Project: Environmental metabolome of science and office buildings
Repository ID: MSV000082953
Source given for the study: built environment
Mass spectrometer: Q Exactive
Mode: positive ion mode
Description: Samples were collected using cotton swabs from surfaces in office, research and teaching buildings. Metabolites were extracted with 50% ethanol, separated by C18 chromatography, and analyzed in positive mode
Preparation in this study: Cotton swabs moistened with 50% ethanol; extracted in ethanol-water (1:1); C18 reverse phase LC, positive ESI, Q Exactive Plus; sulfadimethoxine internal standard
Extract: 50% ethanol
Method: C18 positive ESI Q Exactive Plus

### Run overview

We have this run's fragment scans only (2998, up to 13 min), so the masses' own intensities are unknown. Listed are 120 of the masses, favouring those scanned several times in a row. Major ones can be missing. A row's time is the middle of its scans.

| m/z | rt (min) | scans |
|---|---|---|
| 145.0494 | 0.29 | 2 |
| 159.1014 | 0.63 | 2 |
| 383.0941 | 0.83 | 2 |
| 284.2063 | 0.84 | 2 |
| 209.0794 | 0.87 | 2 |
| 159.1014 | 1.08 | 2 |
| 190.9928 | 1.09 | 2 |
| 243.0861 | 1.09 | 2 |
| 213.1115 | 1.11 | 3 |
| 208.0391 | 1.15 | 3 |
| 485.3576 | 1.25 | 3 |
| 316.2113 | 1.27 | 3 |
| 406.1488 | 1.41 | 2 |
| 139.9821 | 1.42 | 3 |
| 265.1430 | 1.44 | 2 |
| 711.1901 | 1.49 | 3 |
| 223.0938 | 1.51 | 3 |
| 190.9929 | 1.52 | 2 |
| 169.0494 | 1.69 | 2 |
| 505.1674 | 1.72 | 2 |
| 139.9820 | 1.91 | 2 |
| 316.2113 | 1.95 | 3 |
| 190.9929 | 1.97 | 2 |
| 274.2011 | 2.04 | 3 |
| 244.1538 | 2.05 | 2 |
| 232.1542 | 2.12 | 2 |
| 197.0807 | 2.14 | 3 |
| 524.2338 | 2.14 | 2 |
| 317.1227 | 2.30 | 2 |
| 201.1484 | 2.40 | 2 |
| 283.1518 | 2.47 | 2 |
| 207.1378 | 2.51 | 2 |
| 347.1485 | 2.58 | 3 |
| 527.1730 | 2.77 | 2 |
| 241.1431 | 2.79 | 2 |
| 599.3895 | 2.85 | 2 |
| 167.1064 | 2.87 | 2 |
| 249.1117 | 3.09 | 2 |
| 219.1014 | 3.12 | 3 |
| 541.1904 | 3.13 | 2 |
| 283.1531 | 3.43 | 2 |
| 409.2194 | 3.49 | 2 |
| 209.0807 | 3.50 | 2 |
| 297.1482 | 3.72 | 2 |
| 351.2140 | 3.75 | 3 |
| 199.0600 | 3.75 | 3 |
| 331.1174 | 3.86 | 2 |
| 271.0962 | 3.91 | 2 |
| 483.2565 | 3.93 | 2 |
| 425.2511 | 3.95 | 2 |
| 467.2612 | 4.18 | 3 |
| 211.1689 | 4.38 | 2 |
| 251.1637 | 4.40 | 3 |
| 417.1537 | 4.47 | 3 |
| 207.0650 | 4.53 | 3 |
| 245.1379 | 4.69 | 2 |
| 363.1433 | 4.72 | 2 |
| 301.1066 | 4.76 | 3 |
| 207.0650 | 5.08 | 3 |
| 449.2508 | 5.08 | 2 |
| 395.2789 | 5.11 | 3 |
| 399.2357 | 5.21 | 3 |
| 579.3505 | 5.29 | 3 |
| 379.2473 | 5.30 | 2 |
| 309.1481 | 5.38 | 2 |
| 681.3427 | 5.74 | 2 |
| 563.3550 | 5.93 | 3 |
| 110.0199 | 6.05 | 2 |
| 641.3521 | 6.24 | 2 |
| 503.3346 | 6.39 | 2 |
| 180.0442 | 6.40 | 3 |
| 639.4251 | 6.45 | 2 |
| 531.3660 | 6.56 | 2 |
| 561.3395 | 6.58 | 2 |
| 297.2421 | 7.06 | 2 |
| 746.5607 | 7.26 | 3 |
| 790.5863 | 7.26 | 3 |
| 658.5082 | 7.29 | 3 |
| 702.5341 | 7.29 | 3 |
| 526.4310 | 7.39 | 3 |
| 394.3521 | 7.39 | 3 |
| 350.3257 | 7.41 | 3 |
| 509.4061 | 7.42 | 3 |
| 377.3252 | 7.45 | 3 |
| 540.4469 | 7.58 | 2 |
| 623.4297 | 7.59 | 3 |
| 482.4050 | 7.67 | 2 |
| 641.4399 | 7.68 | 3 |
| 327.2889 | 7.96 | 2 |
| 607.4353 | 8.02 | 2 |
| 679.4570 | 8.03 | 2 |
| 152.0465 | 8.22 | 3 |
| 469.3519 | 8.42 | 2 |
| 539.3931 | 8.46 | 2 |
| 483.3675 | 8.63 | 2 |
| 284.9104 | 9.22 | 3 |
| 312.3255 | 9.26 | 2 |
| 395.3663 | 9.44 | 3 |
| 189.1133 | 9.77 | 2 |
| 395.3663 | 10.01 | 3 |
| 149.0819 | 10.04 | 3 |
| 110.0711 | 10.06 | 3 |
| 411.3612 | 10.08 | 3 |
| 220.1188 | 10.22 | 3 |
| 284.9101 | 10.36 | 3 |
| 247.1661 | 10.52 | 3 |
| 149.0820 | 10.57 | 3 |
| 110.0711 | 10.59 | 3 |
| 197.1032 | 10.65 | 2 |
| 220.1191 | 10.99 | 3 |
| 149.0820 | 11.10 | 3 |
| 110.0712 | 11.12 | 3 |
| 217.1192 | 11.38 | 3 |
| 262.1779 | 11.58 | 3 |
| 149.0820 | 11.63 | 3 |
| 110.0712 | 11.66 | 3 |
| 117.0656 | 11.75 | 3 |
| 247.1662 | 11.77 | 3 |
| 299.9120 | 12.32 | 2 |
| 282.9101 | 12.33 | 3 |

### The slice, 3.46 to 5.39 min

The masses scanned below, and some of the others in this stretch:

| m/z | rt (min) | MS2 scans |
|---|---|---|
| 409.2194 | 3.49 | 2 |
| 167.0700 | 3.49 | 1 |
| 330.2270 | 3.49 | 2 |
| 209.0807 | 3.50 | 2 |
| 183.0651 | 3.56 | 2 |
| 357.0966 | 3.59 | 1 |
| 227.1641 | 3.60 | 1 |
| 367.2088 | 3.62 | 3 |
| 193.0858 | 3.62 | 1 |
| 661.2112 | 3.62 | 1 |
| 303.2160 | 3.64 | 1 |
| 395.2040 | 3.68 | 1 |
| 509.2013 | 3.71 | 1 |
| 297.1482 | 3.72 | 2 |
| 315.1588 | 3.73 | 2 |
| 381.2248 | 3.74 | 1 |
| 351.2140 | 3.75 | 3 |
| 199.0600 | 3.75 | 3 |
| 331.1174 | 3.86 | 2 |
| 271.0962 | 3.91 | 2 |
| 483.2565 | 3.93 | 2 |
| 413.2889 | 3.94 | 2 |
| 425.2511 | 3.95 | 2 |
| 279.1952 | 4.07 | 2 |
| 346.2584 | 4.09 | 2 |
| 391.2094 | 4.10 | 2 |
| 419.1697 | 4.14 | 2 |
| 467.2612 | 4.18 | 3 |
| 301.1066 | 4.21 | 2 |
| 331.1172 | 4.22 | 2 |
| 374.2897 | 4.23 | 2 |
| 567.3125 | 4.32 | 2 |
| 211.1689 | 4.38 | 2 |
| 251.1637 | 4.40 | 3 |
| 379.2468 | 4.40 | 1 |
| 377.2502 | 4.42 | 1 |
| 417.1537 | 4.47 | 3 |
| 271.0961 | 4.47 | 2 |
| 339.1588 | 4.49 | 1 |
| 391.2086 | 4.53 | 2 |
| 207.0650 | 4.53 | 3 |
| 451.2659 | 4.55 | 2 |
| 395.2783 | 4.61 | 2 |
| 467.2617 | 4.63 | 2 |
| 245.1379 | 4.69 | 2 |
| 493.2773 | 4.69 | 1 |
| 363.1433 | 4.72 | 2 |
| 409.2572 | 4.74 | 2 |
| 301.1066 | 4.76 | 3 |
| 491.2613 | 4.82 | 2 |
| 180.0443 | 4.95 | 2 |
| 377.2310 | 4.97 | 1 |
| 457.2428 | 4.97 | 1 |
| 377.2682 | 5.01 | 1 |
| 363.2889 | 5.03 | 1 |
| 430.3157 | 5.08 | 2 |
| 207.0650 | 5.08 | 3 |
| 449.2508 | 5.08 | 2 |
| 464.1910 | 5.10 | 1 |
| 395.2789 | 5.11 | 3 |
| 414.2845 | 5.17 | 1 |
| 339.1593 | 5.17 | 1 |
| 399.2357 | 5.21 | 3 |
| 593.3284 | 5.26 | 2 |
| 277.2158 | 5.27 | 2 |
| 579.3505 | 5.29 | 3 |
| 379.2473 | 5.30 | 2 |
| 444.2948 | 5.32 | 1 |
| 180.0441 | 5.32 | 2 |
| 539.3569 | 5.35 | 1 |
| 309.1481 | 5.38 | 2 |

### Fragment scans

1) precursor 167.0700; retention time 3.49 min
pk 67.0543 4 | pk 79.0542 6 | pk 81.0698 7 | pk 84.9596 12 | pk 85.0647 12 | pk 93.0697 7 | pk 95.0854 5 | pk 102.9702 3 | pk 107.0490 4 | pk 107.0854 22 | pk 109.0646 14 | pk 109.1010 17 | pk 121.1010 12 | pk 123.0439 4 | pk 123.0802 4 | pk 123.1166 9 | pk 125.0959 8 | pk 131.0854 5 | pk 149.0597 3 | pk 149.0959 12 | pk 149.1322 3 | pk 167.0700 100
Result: Ion formula C9H11O3+; adduct and structure open. May be an in-source fragment. (p = 1.00).
Fragment ions:
  m/z 167.0700 C9H11O3+ precursor
  m/z 149.0597 C9H9O2+ (H2O lost)
  m/z 123.0802 C8H11O+ (CO2 lost)
  m/z 123.0439 C7H7O2+ (C2H4O lost)
  m/z 109.0646 C7H9O+ (C2H2O2 lost)
  m/z 107.0490 C7H7O+ (C2H4O2 lost)
  m/z 95.0854 C7H11+ (C2O3 lost)
  m/z 93.0697 C7H9+ (C2H2O3 lost)
  m/z 85.0647 C5H9O+ (C4H2O2 lost)
  m/z 81.0698 C6H9+ (C3H2O3 lost)
  m/z 79.0542 C6H7+ (C3H4O3 lost)
  m/z 67.0543 C5H7+ (C4H4O3 lost)

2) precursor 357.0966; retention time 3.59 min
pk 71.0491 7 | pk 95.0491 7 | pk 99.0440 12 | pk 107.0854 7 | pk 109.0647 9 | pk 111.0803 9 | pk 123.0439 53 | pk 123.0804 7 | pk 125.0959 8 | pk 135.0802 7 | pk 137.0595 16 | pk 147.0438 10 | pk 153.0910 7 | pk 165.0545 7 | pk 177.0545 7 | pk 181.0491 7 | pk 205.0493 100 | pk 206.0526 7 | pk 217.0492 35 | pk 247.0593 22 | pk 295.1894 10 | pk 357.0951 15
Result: Ion formula C19H17O7+; adduct and structure open. (p = 1.00). Likely class: Flavonoids.
Fragment ions:
  m/z 357.0951 C19H17O7+ precursor
  m/z 247.0593 C13H11O5+ (C6H6O2 lost)
  m/z 217.0492 C12H9O4+ (C7H8O3 lost)
  m/z 205.0493 C11H9O4+ (C8H8O3 lost)
  m/z 181.0491 C9H9O4+ (C10H8O3 lost)
  m/z 177.0545 C10H9O3+ (C9H8O4 lost)
  m/z 165.0545 C9H9O3+ (C10H8O4 lost)
  m/z 147.0438 C9H7O2+
  m/z 137.0595 C8H9O2+
  m/z 135.0802 C9H11O+
  m/z 123.0804 C8H11O+
  m/z 123.0439 C7H7O2+
  m/z 111.0803 C7H11O+
  m/z 109.0647 C7H9O+
  m/z 107.0854 C8H11+
  m/z 99.0440 C5H7O2+
  m/z 95.0491 C6H7O+
  m/z 71.0491 C4H7O+

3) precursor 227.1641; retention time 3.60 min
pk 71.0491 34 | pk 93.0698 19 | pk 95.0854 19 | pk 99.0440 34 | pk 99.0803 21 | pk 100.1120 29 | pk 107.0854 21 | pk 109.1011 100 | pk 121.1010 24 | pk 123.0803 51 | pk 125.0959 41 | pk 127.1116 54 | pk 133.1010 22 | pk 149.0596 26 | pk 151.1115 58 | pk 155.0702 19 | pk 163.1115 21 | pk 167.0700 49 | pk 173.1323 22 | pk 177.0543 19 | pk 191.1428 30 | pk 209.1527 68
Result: Ion formula C13H23O3+; adduct and structure open. (p = 1.00).
Fragment ions:
  m/z 209.1527 C13H21O2+ (H2O lost)
  m/z 191.1428 C13H19O+ (2 H2O lost)
  m/z 173.1323 C13H17+ (3 H2O lost)
  m/z 163.1115 C11H15O+
  m/z 155.0702 C8H11O3+ (C5H12 lost)
  m/z 151.1115 C10H15O+ (C3H8O2 lost)
  m/z 133.1010 C10H13+
  m/z 127.1116 C8H15O+ (C5H8O2 lost)
  m/z 123.0803 C8H11O+ (C5H12O2 lost)
  m/z 109.1011 C8H13+ (C5H10O3 lost)
  m/z 107.0854 C8H11+ (C5H12O3 lost)
  m/z 99.0803 C6H11O+ (C7H12O2 lost)
  m/z 99.0440 C5H7O2+ (C8H16O lost)
  m/z 95.0854 C7H11+ (C6H12O3 lost)
  m/z 93.0698 C7H9+ (C6H14O3 lost)
  m/z 71.0491 C4H7O+ (C9H16O2 lost)

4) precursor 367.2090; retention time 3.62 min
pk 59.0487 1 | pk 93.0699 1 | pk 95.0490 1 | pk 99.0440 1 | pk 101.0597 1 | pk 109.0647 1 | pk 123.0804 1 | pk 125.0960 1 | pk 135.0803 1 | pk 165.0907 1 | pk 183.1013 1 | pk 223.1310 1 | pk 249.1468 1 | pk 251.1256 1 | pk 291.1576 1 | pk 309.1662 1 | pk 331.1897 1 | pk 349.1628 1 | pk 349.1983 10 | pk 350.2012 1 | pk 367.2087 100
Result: C18H32NaO6+; most likely C18H32O6 as [M+Na]+. No structure assigned. (p = 0.91).
Ranked candidates for C18H32O6 [M+Na]+:
  delta14-9-PhytoF, CCC(O)C=CC(O)C1CC(O)C(CCCCCCCC(=O)O)O1: 9%
  delta10-13-PhytoF, CCC1OC(C(O)C=CC(O)CCCCCCCC(=O)O)CC1O: 5%
  FA 18:2+4O, CCC(O)C1CC(O)C(C=CC(O)CCCCCCCC(=O)O)O1: 4%
  delta14-10-PhytoF, CCC(O)C=CC1OC(C(O)CCCCCCCC(=O)O)CC1O: 3%
  not listed: 79%
Fragment ions:
  m/z 367.2087 C18H32NaO6+ precursor
  m/z 349.1983 C18H30NaO5+ (H2O lost)
  m/z 309.1662 C15H26NaO5+ (C3H6O lost)
  m/z 251.1256 C12H20NaO4+ (C6H12O2 lost)
  m/z 223.1310 C11H20NaO3+ (C7H12O3 lost)
  m/z 183.1013 C10H15O3+ (C8H17NaO3 lost)
  m/z 165.0907 C10H13O2+
  m/z 135.0803 C9H11O+
  m/z 123.0804 C8H11O+
  m/z 109.0647 C7H9O+
  m/z 101.0597 C5H9O2+
  m/z 99.0440 C5H7O2+
  m/z 95.0490 C6H7O+
  m/z 93.0699 C7H9+
  m/z 59.0487 C3H7O+

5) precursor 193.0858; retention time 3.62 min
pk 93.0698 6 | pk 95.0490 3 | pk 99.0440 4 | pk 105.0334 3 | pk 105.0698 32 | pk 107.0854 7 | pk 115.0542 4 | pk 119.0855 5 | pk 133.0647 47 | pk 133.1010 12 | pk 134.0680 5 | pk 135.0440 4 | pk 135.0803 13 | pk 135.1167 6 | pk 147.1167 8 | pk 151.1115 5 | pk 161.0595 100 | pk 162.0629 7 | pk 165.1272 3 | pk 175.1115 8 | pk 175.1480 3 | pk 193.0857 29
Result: Ion formula C11H13O3+; adduct and structure open. (p = 1.00).
Fragment ions:
  m/z 193.0857 C11H13O3+ precursor
  m/z 161.0595 C10H9O2+ (CH4O lost)
  m/z 135.0803 C9H11O+ (C2H2O2 lost)
  m/z 133.0647 C9H9O+ (C2H4O2 lost)
  m/z 119.0855 C9H11+ (C2H2O3 lost)
  m/z 107.0854 C8H11+ (C3H2O3 lost)
  m/z 105.0698 C8H9+ (C3H4O3 lost)
  m/z 93.0698 C7H9+ (C4H4O3 lost)

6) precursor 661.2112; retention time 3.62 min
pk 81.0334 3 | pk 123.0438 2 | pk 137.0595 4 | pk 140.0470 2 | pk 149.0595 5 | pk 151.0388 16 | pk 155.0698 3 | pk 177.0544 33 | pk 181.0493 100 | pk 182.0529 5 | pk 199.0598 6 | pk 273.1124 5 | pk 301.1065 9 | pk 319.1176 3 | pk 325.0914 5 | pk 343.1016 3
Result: Ion formula C32H37O15+; adduct and structure open. (p = 0.98).
Fragment ions:
  m/z 325.0914 C15H17O8+
  m/z 301.1065 C17H17O5+
  m/z 273.1124 C16H17O4+
  m/z 199.0598 C9H11O5+
  m/z 181.0493 C9H9O4+
  m/z 177.0544 C10H9O3+
  m/z 151.0388 C8H7O3+
  m/z 149.0595 C9H9O2+
  m/z 137.0595 C8H9O2+

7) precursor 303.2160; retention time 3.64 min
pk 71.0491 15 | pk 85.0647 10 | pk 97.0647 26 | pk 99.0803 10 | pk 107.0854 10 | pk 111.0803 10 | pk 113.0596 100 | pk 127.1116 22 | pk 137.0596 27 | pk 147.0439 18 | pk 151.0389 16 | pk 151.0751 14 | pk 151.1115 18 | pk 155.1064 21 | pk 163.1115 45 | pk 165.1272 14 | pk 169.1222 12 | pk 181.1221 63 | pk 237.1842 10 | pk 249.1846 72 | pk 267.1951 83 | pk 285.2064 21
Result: C16H31O5+; most likely C16H30O5 as [M+H]+. No structure assigned. (p = 0.87).
Fragment ions:
  m/z 285.2064 C16H29O4+ (H2O lost)
  m/z 267.1951 C16H27O3+ (2 H2O lost)
  m/z 249.1846 C16H25O2+ (3 H2O lost)
  m/z 237.1842 C15H25O2+
  m/z 169.1222 C10H17O2+ (C6H14O3 lost)
  m/z 165.1272 C11H17O+
  m/z 163.1115 C11H15O+
  m/z 155.1064 C9H15O2+ (C7H16O3 lost)
  m/z 151.1115 C10H15O+
  m/z 151.0751 C9H11O2+
  m/z 137.0596 C8H9O2+
  m/z 127.1116 C8H15O+ (C8H16O4 lost)
  m/z 113.0596 C6H9O2+ (C10H22O3 lost)
  m/z 111.0803 C7H11O+ (C9H20O4 lost)
  m/z 107.0854 C8H11+
  m/z 99.0803 C6H11O+
  m/z 97.0647 C6H9O+
  m/z 85.0647 C5H9O+
  m/z 71.0491 C4H7O+

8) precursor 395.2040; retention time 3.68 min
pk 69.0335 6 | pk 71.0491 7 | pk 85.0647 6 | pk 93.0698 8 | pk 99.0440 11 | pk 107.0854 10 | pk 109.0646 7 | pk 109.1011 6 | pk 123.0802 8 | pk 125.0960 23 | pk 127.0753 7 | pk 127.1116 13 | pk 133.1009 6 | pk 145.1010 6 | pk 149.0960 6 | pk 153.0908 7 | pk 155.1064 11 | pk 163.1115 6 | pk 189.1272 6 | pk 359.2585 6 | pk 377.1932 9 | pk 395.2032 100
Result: Neutral losses: H2O to 377.1932. Small ions: 163.1115 C11H15O+, 155.1064 C9H15O2+, 153.0908 C9H13O2+, 149.0960 C10H13O+, 145.1010 C11H13+, 133.1009 C10H13+, 127.1116 C8H15O+, 127.0753 C7H11O2+, 123.0802 C8H11O+, 109.1011 C8H13+, 109.0646 C7H9O+, 107.0854 C8H11+, 99.0440 C5H7O2+, 93.0698 C7H9+, 85.0647 C5H9O+, 71.0491 C4H7O+, 69.0335 C4H5O+. Ranked ion formulas (unconfirmed): C19H32NaO7+ 0.49. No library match.

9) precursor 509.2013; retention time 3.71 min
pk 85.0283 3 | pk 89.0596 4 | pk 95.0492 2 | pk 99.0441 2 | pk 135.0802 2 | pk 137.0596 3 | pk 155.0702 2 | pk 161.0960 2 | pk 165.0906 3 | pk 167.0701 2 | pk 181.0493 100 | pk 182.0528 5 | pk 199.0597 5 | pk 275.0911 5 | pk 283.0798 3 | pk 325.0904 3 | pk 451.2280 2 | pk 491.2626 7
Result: C25H33O11+; most likely C25H32O11 as [M+H]+. No structure assigned. (p = 0.97). Likely class: Tannins.
Ranked candidates for C25H32O11 [M+H]+:
  COc1cc(C(=O)OCC2OC(Oc3cc(C)c(O)cc3C(C)C)C(O)C(O)C2O)cc(OC)c1O (in silico): 12%
  not listed: 88%
Fragment ions:
  m/z 275.0911 C15H15O5+
  m/z 199.0597 C9H11O5+
  m/z 181.0493 C9H9O4+

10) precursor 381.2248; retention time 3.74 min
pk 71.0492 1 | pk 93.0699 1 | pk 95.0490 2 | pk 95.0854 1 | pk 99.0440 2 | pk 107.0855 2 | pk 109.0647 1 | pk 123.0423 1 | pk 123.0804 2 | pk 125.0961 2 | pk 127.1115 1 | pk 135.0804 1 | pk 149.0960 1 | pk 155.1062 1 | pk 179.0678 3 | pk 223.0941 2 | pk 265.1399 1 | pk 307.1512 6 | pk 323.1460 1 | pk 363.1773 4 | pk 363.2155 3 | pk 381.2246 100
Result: Small ions: 155.1062 C9H15O2+, 149.0960 C10H13O+, 135.0804 C9H11O+, 127.1115 C8H15O+, 123.0804 C8H11O+, 109.0647 C7H9O+, 107.0855 C8H11+, 99.0440 C5H7O2+, 95.0854 C7H11+, 95.0490 C6H7O+, 93.0699 C7H9+, 71.0492 C4H7O+. No formula scored well. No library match.

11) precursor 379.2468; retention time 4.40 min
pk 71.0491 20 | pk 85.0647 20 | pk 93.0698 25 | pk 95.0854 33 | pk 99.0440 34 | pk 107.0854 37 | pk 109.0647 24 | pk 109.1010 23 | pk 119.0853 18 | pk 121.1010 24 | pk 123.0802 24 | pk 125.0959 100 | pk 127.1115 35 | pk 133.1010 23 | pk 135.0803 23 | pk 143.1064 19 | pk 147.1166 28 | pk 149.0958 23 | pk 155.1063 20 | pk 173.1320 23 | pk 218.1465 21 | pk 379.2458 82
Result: Ion formula C22H35O5+; adduct and structure open. (p = 0.99).
Fragment ions:
  m/z 379.2458 C22H35O5+ precursor
  m/z 173.1320 C13H17+
  m/z 155.1063 C9H15O2+
  m/z 149.0958 C10H13O+
  m/z 147.1166 C11H15+
  m/z 143.1064 C8H15O2+
  m/z 135.0803 C9H11O+
  m/z 133.1010 C10H13+
  m/z 127.1115 C8H15O+
  m/z 123.0802 C8H11O+
  m/z 119.0853 C9H11+
  m/z 109.1010 C8H13+
  m/z 109.0647 C7H9O+
  m/z 107.0854 C8H11+
  m/z 99.0440 C5H7O2+
  m/z 95.0854 C7H11+
  m/z 93.0698 C7H9+
  m/z 85.0647 C5H9O+
  m/z 71.0491 C4H7O+

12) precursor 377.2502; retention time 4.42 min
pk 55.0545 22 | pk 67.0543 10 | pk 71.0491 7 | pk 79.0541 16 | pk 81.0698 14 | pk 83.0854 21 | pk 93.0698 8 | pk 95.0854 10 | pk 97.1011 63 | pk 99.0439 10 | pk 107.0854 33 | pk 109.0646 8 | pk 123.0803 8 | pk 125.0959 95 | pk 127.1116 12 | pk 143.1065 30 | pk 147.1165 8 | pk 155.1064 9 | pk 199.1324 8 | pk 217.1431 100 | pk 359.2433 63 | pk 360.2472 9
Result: C15H33N6O5+ fits the precursor's mass; [M+H]+ of C15H32N6O5. Structure not assigned.
Fragment ions:
  m/z 217.1431 C11H21O4+ (C4H12N6O lost)
  m/z 199.1324 C11H19O3+ (C4H14N6O2 lost)
  m/z 155.1064 C9H15O2+
  m/z 147.1165 C11H15+
  m/z 143.1065 C8H15O2+
  m/z 127.1116 C8H15O+
  m/z 123.0803 C8H11O+
  m/z 109.0646 C7H9O+
  m/z 107.0854 C8H11+
  m/z 99.0439 C5H7O2+
  m/z 97.1011 C7H13+
  m/z 95.0854 C7H11+
  m/z 93.0698 C7H9+
  m/z 83.0854 C6H11+
  m/z 81.0698 C6H9+
  m/z 79.0541 C6H7+
  m/z 71.0491 C4H7O+
  m/z 67.0543 C5H7+
  m/z 55.0545 C4H7+

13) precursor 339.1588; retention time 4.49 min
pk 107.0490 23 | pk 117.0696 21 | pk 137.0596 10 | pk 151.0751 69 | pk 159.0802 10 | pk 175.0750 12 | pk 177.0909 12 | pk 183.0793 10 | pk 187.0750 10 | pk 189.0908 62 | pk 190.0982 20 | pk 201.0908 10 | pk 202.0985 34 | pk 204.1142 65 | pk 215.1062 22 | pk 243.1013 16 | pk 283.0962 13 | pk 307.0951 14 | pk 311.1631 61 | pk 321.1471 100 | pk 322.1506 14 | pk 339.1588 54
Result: Ion formula C21H23O4+; adduct and structure open. (p = 0.99).
Fragment ions:
  m/z 339.1588 C21H23O4+ precursor
  m/z 321.1471 C21H21O3+ (H2O lost)
  m/z 311.1631 C20H23O3+ (CO lost)
  m/z 283.0962 C17H15O4+ (C4H8 lost)
  m/z 243.1013 C15H15O3+ (C6H8O lost)
  m/z 215.1062 C14H15O2+ (C7H8O2 lost)
  m/z 204.1142 C13H16O2+•
  m/z 202.0985 C13H14O2+•
  m/z 201.0908 C13H13O2+ (C8H10O2 lost)
  m/z 190.0982 C12H14O2+•
  m/z 189.0908 C12H13O2+ (C9H10O2 lost)
  m/z 187.0750 C12H11O2+ (C9H12O2 lost)
  m/z 183.0793 C13H11O+ (C8H12O3 lost)
  m/z 177.0909 C11H13O2+ (C10H10O2 lost)
  m/z 175.0750 C11H11O2+ (C10H12O2 lost)
  m/z 159.0802 C11H11O+ (C10H12O3 lost)
  m/z 151.0751 C9H11O2+ (C12H12O2 lost)
  m/z 137.0596 C8H9O2+
  m/z 117.0696 C9H9+
  m/z 107.0490 C7H7O+

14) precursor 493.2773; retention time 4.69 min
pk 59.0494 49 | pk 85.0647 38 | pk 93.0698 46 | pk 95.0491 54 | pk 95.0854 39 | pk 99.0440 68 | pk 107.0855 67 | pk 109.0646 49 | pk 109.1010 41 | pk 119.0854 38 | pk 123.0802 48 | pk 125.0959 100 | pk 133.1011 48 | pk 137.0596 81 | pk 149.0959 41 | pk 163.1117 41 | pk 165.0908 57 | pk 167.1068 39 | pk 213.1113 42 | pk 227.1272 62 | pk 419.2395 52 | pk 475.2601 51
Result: Small ions: 167.1068 C10H15O2+, 163.1117 C11H15O+, 149.0959 C10H13O+, 137.0596 C8H9O2+, 133.1011 C10H13+, 123.0802 C8H11O+, 119.0854 C9H11+, 109.1010 C8H13+, 109.0646 C7H9O+, 107.0855 C8H11+, 99.0440 C5H7O2+, 95.0854 C7H11+, 95.0491 C6H7O+, 93.0698 C7H9+, 85.0647 C5H9O+, 59.0494 C3H7O+. Ranked ion formulas (unconfirmed): C27H41O8+ 0.12; C25H42NaO8+ 0.11. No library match. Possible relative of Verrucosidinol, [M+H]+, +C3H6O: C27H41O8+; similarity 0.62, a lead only.

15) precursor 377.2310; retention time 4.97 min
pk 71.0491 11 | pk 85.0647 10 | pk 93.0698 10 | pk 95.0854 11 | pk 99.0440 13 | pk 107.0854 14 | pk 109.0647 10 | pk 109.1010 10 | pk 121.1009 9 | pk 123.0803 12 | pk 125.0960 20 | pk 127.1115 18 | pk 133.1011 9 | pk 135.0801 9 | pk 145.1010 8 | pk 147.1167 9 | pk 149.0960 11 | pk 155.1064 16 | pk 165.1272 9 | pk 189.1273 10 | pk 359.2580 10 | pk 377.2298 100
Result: Best ion formula, uncertain: C22H33O5+. (p = 0.84).
Fragment ions:
  m/z 377.2298 C22H33O5+ precursor
  m/z 189.1273 C13H17O+ (C9H16O4 lost)
  m/z 165.1272 C11H17O+
  m/z 155.1064 C9H15O2+
  m/z 149.0960 C10H13O+
  m/z 147.1167 C11H15+
  m/z 145.1010 C11H13+
  m/z 135.0801 C9H11O+
  m/z 133.1011 C10H13+
  m/z 127.1115 C8H15O+
  m/z 123.0803 C8H11O+
  m/z 109.1010 C8H13+
  m/z 109.0647 C7H9O+
  m/z 107.0854 C8H11+
  m/z 99.0440 C5H7O2+
  m/z 95.0854 C7H11+
  m/z 93.0698 C7H9+
  m/z 85.0647 C5H9O+
  m/z 71.0491 C4H7O+

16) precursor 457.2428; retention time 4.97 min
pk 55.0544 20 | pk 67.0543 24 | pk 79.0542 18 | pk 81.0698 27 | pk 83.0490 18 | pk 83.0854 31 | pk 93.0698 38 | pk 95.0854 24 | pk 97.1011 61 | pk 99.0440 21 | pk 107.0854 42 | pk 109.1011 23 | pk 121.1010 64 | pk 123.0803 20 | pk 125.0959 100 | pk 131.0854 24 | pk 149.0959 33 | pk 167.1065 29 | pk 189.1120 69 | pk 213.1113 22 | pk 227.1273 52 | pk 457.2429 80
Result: Best ion formula, uncertain: C23H37O9+. (p = 0.56).
Fragment ions:
  m/z 457.2429 C23H37O9+ precursor
  m/z 227.1273 C12H19O4+
  m/z 213.1113 C11H17O4+
  m/z 189.1120 C9H17O4+
  m/z 167.1065 C10H15O2+
  m/z 149.0959 C10H13O+
  m/z 131.0854 C10H11+
  m/z 123.0803 C8H11O+
  m/z 109.1011 C8H13+
  m/z 107.0854 C8H11+
  m/z 99.0440 C5H7O2+
  m/z 97.1011 C7H13+
  m/z 95.0854 C7H11+
  m/z 93.0698 C7H9+
  m/z 83.0854 C6H11+
  m/z 83.0490 C5H7O+
  m/z 81.0698 C6H9+
  m/z 79.0542 C6H7+
  m/z 67.0543 C5H7+
  m/z 55.0544 C4H7+

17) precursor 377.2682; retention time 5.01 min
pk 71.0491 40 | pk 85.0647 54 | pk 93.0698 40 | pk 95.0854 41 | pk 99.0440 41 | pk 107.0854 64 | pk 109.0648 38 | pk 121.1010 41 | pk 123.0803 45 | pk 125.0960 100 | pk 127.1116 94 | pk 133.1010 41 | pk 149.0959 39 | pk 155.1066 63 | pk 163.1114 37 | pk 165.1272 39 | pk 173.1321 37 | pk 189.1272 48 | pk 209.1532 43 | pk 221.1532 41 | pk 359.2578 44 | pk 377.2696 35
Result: Formula only (level 4): ion C23H37O4+; adduct uncertain.
Fragment ions:
  m/z 377.2696 C23H37O4+ precursor
  m/z 359.2578 C23H35O3+ (H2O lost)
  m/z 221.1532 C14H21O2+ (C9H16O2 lost)
  m/z 209.1532 C13H21O2+ (C10H16O2 lost)
  m/z 189.1272 C13H17O+ (C10H20O3 lost)
  m/z 173.1321 C13H17+
  m/z 165.1272 C11H17O+
  m/z 163.1114 C11H15O+
  m/z 155.1066 C9H15O2+
  m/z 149.0959 C10H13O+
  m/z 133.1010 C10H13+
  m/z 127.1116 C8H15O+
  m/z 123.0803 C8H11O+
  m/z 109.0648 C7H9O+
  m/z 107.0854 C8H11+
  m/z 99.0440 C5H7O2+
  m/z 95.0854 C7H11+
  m/z 93.0698 C7H9+
  m/z 85.0647 C5H9O+
  m/z 71.0491 C4H7O+

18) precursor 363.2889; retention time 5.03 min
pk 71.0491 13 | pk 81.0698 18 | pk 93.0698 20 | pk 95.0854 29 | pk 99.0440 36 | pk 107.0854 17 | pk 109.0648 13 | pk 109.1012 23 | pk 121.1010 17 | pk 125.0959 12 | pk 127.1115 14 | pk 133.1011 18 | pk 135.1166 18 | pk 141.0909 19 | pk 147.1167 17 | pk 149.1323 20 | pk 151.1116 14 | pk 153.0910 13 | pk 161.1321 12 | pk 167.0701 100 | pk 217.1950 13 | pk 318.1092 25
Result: Best ion formula, uncertain: C23H39O3+. (p = 0.77).
Fragment ions:
  m/z 217.1950 C16H25+ (C7H14O3 lost)
  m/z 167.0701 C9H11O3+ (C14H28 lost)
  m/z 161.1321 C12H17+
  m/z 153.0910 C9H13O2+
  m/z 151.1116 C10H15O+
  m/z 149.1323 C11H17+
  m/z 147.1167 C11H15+
  m/z 141.0909 C8H13O2+
  m/z 135.1166 C10H15+
  m/z 133.1011 C10H13+
  m/z 127.1115 C8H15O+
  m/z 109.1012 C8H13+
  m/z 109.0648 C7H9O+
  m/z 107.0854 C8H11+
  m/z 99.0440 C5H7O2+
  m/z 95.0854 C7H11+
  m/z 93.0698 C7H9+
  m/z 81.0698 C6H9+
  m/z 71.0491 C4H7O+

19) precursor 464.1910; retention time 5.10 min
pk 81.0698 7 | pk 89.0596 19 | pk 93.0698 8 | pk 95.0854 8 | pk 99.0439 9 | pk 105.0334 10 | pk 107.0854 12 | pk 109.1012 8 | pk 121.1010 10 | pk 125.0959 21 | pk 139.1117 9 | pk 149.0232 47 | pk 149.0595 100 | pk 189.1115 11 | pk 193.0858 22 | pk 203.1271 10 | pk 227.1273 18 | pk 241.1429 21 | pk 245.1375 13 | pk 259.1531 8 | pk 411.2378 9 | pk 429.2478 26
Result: C23H30NO9+; most likely C23H26O9 as [M+NH4]+. No structure assigned. (p = 0.77).
Fragment ions:
  m/z 259.1531 C13H23O5+
  m/z 245.1375 C12H21O5+
  m/z 241.1429 C13H21O4+
  m/z 227.1273 C12H19O4+
  m/z 203.1271 C10H19O4+
  m/z 193.0858 C11H13O3+
  m/z 189.1115 C9H17O4+
  m/z 149.0595 C9H9O2+
  m/z 149.0232 C8H5O3+
  m/z 139.1117 C9H15O+
  m/z 109.1012 C8H13+
  m/z 107.0854 C8H11+
  m/z 105.0334 C7H5O+
  m/z 99.0439 C5H7O2+
  m/z 95.0854 C7H11+
  m/z 93.0698 C7H9+
  m/z 89.0596 C4H9O2+
  m/z 81.0698 C6H9+

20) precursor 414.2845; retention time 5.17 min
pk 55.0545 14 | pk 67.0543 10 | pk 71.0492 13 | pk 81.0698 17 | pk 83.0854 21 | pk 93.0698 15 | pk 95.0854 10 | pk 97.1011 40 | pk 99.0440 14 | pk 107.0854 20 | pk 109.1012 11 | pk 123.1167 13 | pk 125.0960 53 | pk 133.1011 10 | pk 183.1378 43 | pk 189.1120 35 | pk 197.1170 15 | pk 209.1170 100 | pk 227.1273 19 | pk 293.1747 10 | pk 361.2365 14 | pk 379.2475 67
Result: Ion formula C22H40NO6+; adduct and structure open. (p = 0.99).
Fragment ions:
  m/z 379.2475 C22H35O5+ (H2O + NH3 lost)
  m/z 361.2365 C22H33O4+ (2 H2O + NH3 lost)
  m/z 227.1273 C12H19O4+ (C10H21NO2 lost)
  m/z 209.1170 C12H17O3+
  m/z 197.1170 C11H17O3+
  m/z 189.1120 C9H17O4+
  m/z 183.1378 C11H19O2+
  m/z 133.1011 C10H13+
  m/z 123.1167 C9H15+
  m/z 109.1012 C8H13+
  m/z 107.0854 C8H11+
  m/z 99.0440 C5H7O2+
  m/z 97.1011 C7H13+
  m/z 95.0854 C7H11+
  m/z 93.0698 C7H9+
  m/z 83.0854 C6H11+
  m/z 81.0698 C6H9+
  m/z 71.0492 C4H7O+
  m/z 67.0543 C5H7+
  m/z 55.0545 C4H7+

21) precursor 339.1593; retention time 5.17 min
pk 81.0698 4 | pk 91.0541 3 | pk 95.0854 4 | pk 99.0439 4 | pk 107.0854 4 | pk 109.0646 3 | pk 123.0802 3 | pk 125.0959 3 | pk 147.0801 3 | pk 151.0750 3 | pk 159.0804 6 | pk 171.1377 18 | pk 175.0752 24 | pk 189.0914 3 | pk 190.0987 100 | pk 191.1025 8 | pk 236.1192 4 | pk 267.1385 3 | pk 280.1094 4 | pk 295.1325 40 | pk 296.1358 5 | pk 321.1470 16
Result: Level 4: C21H23O4+.
Fragment ions:
  m/z 321.1470 C21H21O3+ (H2O lost)
  m/z 295.1325 C19H19O3+ (C2H4O lost)
  m/z 190.0987 C12H14O2+•
  m/z 175.0752 C11H11O2+ (C10H12O2 lost)
  m/z 159.0804 C11H11O+ (C10H12O3 lost)
  m/z 107.0854 C8H11+

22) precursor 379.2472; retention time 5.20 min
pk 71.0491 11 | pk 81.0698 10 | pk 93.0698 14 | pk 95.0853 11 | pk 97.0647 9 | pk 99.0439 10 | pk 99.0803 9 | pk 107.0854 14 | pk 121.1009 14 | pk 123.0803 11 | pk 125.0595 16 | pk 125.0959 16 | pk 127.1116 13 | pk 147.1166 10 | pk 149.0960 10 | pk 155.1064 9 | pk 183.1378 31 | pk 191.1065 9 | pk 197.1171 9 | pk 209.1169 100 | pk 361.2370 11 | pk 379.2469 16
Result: Ion formula C22H35O5+; adduct and structure open. (p = 1.00).
Fragment ions:
  m/z 379.2469 C22H35O5+ precursor
  m/z 361.2370 C22H33O4+ (H2O lost)
  m/z 209.1169 C12H17O3+ (C10H18O2 lost)
  m/z 197.1171 C11H17O3+ (C11H18O2 lost)
  m/z 191.1065 C12H15O2+ (C10H20O3 lost)
  m/z 183.1378 C11H19O2+ (C11H16O3 lost)
  m/z 155.1064 C9H15O2+
  m/z 149.0960 C10H13O+
  m/z 147.1166 C11H15+
  m/z 127.1116 C8H15O+
  m/z 125.0595 C7H9O2+
  m/z 123.0803 C8H11O+
  m/z 107.0854 C8H11+
  m/z 99.0803 C6H11O+
  m/z 99.0439 C5H7O2+
  m/z 97.0647 C6H9O+
  m/z 95.0853 C7H11+
  m/z 93.0698 C7H9+
  m/z 81.0698 C6H9+
  m/z 71.0491 C4H7O+

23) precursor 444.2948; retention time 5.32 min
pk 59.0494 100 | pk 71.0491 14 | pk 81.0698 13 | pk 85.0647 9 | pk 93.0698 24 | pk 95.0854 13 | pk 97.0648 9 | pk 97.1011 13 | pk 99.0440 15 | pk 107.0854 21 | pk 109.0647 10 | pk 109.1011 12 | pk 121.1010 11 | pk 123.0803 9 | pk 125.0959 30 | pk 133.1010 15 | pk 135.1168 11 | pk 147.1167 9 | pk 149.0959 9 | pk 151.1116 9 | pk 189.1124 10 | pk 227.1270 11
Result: Ion formula C23H42NO7+; adduct and structure open. (p = 0.98).
Fragment ions:
  m/z 227.1270 C12H19O4+
  m/z 189.1124 C9H17O4+
  m/z 151.1116 C10H15O+
  m/z 149.0959 C10H13O+
  m/z 147.1167 C11H15+
  m/z 135.1168 C10H15+
  m/z 133.1010 C10H13+
  m/z 123.0803 C8H11O+
  m/z 109.1011 C8H13+
  m/z 109.0647 C7H9O+
  m/z 107.0854 C8H11+
  m/z 99.0440 C5H7O2+
  m/z 97.1011 C7H13+
  m/z 97.0648 C6H9O+
  m/z 95.0854 C7H11+
  m/z 93.0698 C7H9+
  m/z 85.0647 C5H9O+
  m/z 81.0698 C6H9+
  m/z 71.0491 C4H7O+
  m/z 59.0494 C3H7O+

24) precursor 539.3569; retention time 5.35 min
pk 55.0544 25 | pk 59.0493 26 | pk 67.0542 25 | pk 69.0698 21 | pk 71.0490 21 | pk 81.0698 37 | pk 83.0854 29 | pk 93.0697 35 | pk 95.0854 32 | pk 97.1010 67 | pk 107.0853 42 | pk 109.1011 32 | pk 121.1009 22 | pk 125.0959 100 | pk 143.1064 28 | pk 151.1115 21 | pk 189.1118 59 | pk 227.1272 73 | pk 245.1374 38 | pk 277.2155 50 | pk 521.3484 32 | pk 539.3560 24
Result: Best ion formula, uncertain: C30H51O8+. (p = 0.88).
Fragment ions:
  m/z 539.3560 C30H51O8+ precursor
  m/z 521.3484 C30H49O7+ (H2O lost)
  m/z 277.2155 C18H29O2+
  m/z 245.1374 C12H21O5+
  m/z 227.1272 C12H19O4+
  m/z 189.1118 C9H17O4+
  m/z 151.1115 C10H15O+
  m/z 143.1064 C8H15O2+
  m/z 109.1011 C8H13+
  m/z 107.0853 C8H11+
  m/z 97.1010 C7H13+
  m/z 95.0854 C7H11+
  m/z 93.0697 C7H9+
  m/z 83.0854 C6H11+
  m/z 81.0698 C6H9+
  m/z 71.0490 C4H7O+
  m/z 69.0698 C5H9+
  m/z 67.0542 C5H7+
  m/z 59.0493 C3H7O+
  m/z 55.0544 C4H7+

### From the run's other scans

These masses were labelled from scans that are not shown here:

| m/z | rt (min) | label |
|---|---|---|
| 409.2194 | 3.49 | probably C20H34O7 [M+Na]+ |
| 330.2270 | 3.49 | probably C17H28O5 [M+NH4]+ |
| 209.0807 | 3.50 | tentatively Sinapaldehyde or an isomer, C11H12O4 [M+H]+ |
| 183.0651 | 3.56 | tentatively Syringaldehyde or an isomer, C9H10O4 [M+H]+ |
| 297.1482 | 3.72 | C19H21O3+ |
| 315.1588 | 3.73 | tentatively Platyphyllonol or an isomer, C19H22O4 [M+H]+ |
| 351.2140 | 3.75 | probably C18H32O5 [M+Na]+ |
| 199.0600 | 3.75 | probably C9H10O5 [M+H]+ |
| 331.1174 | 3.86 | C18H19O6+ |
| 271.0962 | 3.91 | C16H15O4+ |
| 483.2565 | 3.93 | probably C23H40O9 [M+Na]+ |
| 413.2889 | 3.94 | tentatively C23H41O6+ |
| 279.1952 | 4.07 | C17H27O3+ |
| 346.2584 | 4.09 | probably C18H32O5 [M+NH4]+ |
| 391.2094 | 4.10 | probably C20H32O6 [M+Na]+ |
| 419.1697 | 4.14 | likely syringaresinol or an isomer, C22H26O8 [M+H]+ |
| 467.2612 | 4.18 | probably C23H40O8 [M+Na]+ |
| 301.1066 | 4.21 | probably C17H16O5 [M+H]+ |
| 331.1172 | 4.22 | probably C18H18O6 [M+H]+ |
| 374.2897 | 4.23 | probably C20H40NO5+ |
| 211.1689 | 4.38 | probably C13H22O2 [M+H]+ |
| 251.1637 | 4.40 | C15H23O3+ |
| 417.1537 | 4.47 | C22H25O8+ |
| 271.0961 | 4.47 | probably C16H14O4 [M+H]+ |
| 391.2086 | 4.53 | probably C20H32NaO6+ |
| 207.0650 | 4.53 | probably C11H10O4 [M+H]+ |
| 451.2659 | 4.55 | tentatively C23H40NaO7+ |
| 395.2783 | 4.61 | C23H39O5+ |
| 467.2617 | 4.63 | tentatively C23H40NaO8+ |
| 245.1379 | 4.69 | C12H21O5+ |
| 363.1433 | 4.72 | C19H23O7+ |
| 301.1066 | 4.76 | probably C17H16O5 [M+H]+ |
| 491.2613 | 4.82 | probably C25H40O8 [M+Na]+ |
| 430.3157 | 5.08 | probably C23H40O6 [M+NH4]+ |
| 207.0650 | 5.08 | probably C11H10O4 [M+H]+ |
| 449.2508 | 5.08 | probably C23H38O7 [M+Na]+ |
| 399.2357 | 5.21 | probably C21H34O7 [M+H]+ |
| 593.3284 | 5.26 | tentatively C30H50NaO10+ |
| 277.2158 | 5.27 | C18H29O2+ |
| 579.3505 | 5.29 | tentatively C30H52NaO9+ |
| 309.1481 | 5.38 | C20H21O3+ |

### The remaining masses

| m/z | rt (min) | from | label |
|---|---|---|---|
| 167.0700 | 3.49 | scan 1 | C9H11O3+ |
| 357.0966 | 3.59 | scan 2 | C19H17O7+ |
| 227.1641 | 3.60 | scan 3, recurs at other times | C13H23O3+ (perhaps background, or a peak's tail) |
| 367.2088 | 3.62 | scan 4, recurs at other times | probably C18H32O6 [M+Na]+ (perhaps background, or a peak's tail) |
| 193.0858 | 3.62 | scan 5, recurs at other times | C11H13O3+ (perhaps background, or a peak's tail) |
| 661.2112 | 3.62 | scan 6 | C32H37O15+ |
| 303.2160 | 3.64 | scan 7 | probably C16H30O5 [M+H]+ |
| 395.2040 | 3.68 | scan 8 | unlabelled |
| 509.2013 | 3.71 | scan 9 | probably C25H32O11 [M+H]+ |
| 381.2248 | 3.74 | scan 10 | unlabelled |
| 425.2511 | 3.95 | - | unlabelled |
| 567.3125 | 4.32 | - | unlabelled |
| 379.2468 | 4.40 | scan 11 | C22H35O5+ |
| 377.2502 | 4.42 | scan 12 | probably C15H32N6O5 [M+H]+ |
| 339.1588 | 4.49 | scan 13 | C21H23O4+ |
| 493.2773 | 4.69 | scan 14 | unlabelled |
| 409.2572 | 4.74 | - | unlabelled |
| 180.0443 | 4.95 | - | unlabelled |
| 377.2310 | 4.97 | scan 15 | tentatively C22H33O5+ |
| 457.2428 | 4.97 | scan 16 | tentatively C23H37O9+ |
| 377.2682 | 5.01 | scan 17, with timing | probably [M+H-2H2O]+ of the molecule that gives 430.3157 (C23H40O6) |
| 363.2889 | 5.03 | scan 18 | tentatively C23H39O3+ |
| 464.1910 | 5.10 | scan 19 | probably C23H26O9 [M+NH4]+ |
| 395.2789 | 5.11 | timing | probably [M+H-H2O]+ of the molecule that gives 430.3157 (C23H40O6) |
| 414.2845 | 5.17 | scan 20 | C22H40NO6+ |
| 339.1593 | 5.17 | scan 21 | C21H23O4+ |
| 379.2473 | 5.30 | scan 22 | C22H35O5+ |
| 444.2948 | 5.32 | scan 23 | C23H42NO7+ |
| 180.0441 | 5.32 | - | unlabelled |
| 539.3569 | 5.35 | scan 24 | tentatively C30H51O8+ |

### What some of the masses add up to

- At 5.08 min, 3 masses probably come from one molecule, C23H40O6: 430.3157 [M+NH4]+, 395.2789 [M+H-H2O]+ and 377.2682 [M+H-2H2O]+.